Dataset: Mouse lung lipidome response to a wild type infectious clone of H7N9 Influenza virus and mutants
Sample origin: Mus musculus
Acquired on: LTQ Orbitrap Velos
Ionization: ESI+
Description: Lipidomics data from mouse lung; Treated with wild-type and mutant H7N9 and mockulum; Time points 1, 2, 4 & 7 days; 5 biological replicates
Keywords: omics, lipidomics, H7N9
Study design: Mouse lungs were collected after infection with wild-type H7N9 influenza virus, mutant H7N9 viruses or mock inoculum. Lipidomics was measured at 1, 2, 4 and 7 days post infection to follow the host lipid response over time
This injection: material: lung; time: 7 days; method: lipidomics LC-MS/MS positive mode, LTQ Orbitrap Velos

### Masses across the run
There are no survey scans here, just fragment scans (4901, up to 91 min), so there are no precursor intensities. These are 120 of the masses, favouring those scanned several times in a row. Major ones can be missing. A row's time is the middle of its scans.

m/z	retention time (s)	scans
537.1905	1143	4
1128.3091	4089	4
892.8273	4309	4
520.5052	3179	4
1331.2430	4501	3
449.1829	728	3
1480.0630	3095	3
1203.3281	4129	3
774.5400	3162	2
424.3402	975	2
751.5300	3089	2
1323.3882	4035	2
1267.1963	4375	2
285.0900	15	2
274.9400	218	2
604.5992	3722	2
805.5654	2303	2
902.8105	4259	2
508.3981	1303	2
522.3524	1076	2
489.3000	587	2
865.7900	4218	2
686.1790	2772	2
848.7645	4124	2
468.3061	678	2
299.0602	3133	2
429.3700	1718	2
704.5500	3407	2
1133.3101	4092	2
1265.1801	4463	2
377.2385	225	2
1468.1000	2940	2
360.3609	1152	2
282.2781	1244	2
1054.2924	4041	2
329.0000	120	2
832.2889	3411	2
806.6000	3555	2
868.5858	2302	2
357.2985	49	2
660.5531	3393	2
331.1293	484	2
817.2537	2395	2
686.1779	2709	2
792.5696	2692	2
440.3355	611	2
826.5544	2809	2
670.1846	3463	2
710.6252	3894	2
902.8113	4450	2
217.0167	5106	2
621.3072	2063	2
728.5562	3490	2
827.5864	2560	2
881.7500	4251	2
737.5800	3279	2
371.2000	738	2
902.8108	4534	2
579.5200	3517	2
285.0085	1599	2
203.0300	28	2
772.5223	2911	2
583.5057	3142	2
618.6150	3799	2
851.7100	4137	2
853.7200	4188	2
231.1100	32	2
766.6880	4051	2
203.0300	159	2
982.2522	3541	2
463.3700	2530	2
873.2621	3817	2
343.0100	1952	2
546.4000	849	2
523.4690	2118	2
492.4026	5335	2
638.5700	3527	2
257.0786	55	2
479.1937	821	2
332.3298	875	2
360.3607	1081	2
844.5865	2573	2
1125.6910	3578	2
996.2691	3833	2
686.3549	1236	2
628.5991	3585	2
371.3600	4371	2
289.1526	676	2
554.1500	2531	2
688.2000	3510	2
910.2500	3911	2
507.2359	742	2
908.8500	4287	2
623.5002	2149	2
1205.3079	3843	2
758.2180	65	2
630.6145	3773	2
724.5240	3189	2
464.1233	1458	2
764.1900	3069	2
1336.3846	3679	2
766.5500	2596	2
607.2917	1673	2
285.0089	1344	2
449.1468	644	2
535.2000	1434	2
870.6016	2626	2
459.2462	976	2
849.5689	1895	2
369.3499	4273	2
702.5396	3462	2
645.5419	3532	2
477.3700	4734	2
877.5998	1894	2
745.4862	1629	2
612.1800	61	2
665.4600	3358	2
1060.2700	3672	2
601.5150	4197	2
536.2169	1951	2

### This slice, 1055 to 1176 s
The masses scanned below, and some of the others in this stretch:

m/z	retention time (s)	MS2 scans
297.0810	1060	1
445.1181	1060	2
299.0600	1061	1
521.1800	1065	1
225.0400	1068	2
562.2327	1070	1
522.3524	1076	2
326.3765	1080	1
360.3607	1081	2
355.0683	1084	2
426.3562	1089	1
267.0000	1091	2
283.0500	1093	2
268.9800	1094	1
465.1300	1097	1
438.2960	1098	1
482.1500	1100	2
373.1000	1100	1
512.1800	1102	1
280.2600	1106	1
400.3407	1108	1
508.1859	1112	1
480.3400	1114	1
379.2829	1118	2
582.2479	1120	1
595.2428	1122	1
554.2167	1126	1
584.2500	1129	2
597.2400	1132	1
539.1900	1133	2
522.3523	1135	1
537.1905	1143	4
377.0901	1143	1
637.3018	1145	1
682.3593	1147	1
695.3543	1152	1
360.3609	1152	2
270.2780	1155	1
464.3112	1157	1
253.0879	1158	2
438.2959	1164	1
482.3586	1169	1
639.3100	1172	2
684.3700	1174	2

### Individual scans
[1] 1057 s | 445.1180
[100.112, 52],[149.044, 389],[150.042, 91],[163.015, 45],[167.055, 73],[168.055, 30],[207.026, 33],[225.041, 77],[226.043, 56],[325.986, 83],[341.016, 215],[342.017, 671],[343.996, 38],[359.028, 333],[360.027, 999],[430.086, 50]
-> Likely siloxane background ion. This scan alone may not settle the call. (p = 0.93)

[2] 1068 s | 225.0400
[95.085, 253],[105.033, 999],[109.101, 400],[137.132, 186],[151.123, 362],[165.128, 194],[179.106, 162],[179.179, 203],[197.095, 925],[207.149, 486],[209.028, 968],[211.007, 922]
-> No confident formula. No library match.

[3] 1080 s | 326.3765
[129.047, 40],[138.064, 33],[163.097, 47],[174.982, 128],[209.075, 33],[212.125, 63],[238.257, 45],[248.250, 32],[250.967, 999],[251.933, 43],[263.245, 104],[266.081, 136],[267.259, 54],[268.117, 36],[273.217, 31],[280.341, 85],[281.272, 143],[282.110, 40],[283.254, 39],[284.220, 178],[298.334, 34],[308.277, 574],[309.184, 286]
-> Ion formula probably C22H48N+.

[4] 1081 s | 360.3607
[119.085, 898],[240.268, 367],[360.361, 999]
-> Ion formula C25H46N+; adduct and structure open. (p = 1.00).
Annotated peaks:
m/z 360.361 C25H46N+ (precursor)
m/z 240.268 C16H34N+
m/z 119.085 C9H11+

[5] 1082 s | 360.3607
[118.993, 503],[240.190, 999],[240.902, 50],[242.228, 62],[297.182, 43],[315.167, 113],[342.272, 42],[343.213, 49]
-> Ion formula C25H46N+; adduct and structure open. This scan alone may not settle the call. Some main peaks are unassigned, so the spectrum may be mixed.

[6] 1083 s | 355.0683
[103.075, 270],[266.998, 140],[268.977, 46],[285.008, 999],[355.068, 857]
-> Likely siloxane background ion. (p = 0.95)

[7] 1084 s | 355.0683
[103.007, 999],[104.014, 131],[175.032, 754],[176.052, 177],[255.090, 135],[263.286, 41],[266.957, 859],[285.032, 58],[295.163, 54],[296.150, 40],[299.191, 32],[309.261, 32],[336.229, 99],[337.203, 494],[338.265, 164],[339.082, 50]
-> Likely siloxane background ion. This scan alone may not settle the call. (p = 0.93)

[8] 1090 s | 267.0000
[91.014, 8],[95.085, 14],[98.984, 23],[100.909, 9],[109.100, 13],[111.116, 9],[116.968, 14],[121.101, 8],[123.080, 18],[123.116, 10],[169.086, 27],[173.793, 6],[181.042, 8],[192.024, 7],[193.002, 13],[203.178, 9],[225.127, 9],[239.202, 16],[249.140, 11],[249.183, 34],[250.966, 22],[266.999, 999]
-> No confident formula. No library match.

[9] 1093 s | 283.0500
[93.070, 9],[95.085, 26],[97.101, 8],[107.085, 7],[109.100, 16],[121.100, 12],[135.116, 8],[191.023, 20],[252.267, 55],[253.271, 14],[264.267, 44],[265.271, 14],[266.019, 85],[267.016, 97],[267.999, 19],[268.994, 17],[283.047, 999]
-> Fragments with one fitting formula: 93.070 C7H9+. No confident formula. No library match.

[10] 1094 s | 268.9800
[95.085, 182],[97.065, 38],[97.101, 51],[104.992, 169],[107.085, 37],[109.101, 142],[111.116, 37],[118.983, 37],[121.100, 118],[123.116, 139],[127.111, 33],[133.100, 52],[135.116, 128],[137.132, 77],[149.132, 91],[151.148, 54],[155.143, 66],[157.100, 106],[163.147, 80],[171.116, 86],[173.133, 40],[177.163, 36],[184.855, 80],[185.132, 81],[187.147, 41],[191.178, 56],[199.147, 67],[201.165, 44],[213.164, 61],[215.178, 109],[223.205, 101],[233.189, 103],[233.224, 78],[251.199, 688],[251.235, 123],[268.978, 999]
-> No confident formula. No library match.

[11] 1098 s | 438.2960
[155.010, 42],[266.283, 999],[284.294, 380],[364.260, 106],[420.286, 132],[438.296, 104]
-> LPE O-16:1, C21H44NO6P, [M+H]+ (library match). The chain is known only by its carbons and double bonds. Class: ether lysophosphatidylethanolamine.
Annotated peaks:
m/z 438.296 C21H45NO6P+ (precursor)
m/z 420.286 C21H43NO5P+
m/z 364.260 C18H39NO4P+
m/z 284.294 C18H38NO+
m/z 266.283 C18H36N+
m/z 155.010 C3H8O5P+

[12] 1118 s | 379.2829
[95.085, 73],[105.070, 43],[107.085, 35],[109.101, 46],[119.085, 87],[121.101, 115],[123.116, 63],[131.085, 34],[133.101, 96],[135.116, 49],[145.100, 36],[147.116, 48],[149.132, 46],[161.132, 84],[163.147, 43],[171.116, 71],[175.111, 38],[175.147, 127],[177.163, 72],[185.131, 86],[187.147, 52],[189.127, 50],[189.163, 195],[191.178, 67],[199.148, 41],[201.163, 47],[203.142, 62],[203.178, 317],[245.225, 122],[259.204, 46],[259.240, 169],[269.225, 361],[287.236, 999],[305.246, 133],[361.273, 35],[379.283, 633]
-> Likely formula C23H38O4 ([M+H]+, ion C23H39O4+). (p = 0.96). Likely class: Glycerolipids.
Annotated peaks:
m/z 379.283 C23H39O4+ (precursor)
m/z 305.246 C20H33O2+
m/z 287.236 C20H31O+
m/z 269.225 C20H29+
m/z 259.240 C19H31+
m/z 259.204 C18H27O+
m/z 245.225 C18H29+
m/z 203.178 C15H23+
m/z 203.142 C14H19O+
m/z 201.163 C15H21+
m/z 199.148 C15H19+
m/z 191.178 C14H23+
m/z 189.163 C14H21+
m/z 189.127 C13H17O+
m/z 187.147 C14H19+
m/z 185.131 C14H17+
m/z 177.163 C13H21+
m/z 175.147 C13H19+
m/z 171.116 C13H15+
m/z 163.147 C12H19+
m/z 161.132 C12H17+
m/z 149.132 C11H17+
m/z 147.116 C11H15+
m/z 135.116 C10H15+
m/z 133.101 C10H13+
m/z 123.116 C9H15+
m/z 121.101 C9H13+
m/z 119.085 C9H11+
m/z 109.101 C8H13+
m/z 105.070 C8H9+
m/z 95.085 C7H11+

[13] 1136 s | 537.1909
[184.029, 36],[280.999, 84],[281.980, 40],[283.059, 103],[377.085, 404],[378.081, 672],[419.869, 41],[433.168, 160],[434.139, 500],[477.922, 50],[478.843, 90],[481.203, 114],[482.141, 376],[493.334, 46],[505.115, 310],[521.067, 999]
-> Likely siloxane background ion. This scan alone may not settle the call. (p = 0.93)

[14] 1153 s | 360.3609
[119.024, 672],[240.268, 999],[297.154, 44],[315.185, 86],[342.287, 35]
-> Ion formula C25H46N+; adduct and structure open. (p = 0.94).
Annotated peaks:
m/z 240.268 C16H34N+

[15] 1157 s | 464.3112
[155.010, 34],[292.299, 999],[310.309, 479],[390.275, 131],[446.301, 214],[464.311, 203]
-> [M+H]+ of LPE O-18:2, C23H46NO6P. (p = 0.95).
Annotated peaks:
m/z 464.311 C23H47NO6P+ (precursor)
m/z 446.301 C23H45NO5P+
m/z 390.275 C20H41NO4P+
m/z 310.309 C20H40NO+
m/z 292.299 C20H38N+

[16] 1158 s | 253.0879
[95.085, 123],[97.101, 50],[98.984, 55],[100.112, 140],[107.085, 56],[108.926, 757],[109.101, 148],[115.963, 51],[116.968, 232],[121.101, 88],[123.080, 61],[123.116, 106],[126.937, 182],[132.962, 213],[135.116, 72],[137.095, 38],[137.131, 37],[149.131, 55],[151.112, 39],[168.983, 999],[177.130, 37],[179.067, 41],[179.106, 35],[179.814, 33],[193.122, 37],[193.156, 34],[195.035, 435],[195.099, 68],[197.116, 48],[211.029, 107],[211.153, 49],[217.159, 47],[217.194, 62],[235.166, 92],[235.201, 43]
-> Fragments with one fitting formula: 135.116 C10H15+, 123.116 C9H15+, 121.101 C9H13+, 109.101 C8H13+, 107.085 C8H11+, 95.085 C7H11+. No confident formula. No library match.

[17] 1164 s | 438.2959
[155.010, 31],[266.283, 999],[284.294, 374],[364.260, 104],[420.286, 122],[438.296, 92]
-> C21H44NO6P, seen as [M+H]+: LPE O-16:1. The chain is known only by its carbons and double bonds. Class: ether lysophosphatidylethanolamine.
Annotated peaks:
m/z 438.296 C21H45NO6P+ (precursor)
m/z 420.286 C21H43NO5P+
m/z 364.260 C18H39NO4P+
m/z 284.294 C18H38NO+
m/z 266.283 C18H36N+
m/z 155.010 C3H8O5P+

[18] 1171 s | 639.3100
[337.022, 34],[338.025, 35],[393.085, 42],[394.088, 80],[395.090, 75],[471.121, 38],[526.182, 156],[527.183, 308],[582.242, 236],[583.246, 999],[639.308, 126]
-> No confident formula. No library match.

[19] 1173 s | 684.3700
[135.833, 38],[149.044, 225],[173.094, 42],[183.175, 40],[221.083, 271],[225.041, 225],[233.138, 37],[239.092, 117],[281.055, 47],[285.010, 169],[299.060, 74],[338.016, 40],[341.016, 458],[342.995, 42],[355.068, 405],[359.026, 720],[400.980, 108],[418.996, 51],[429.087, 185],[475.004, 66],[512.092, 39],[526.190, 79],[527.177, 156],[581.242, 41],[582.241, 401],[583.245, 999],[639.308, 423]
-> Likely siloxane background ion. (p = 0.95)

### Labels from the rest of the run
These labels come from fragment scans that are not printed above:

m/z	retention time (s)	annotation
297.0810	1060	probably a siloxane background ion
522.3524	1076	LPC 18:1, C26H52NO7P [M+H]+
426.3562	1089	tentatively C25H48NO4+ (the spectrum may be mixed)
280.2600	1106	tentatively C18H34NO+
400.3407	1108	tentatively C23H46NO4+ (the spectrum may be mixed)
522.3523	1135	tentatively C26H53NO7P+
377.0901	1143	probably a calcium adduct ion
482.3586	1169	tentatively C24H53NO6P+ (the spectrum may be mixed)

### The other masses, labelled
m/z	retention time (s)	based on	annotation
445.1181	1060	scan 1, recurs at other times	probably a siloxane background ion (perhaps background, or a peak's tail)
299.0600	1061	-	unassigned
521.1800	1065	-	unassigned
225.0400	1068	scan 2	unassigned
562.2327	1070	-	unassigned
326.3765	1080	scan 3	tentatively C22H48N+
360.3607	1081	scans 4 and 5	C25H46N+
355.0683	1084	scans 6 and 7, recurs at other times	probably a siloxane background ion (perhaps background, or a peak's tail)
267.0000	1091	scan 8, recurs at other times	unassigned (perhaps background, or a peak's tail)
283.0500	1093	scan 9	unassigned
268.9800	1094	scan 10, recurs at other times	unassigned (perhaps background, or a peak's tail)
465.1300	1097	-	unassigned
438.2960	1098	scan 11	putatively LPE O-16:1, C21H44NO6P [M+H]+
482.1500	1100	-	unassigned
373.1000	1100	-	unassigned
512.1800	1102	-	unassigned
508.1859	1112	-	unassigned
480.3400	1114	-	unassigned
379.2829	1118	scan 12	probably C23H38O4 [M+H]+
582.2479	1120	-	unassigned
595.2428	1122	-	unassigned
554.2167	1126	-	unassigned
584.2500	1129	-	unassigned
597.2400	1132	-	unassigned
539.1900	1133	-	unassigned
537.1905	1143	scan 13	probably a siloxane background ion
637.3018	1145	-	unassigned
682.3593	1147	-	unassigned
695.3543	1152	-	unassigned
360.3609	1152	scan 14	C25H46N+
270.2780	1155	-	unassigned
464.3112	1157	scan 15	LPE O-18:2, C23H46NO6P [M+H]+
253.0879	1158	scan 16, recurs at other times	unassigned (perhaps background, or a peak's tail)
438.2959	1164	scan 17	putatively LPE O-16:1, C21H44NO6P [M+H]+
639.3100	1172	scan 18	unassigned
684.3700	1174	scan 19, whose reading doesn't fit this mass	unassigned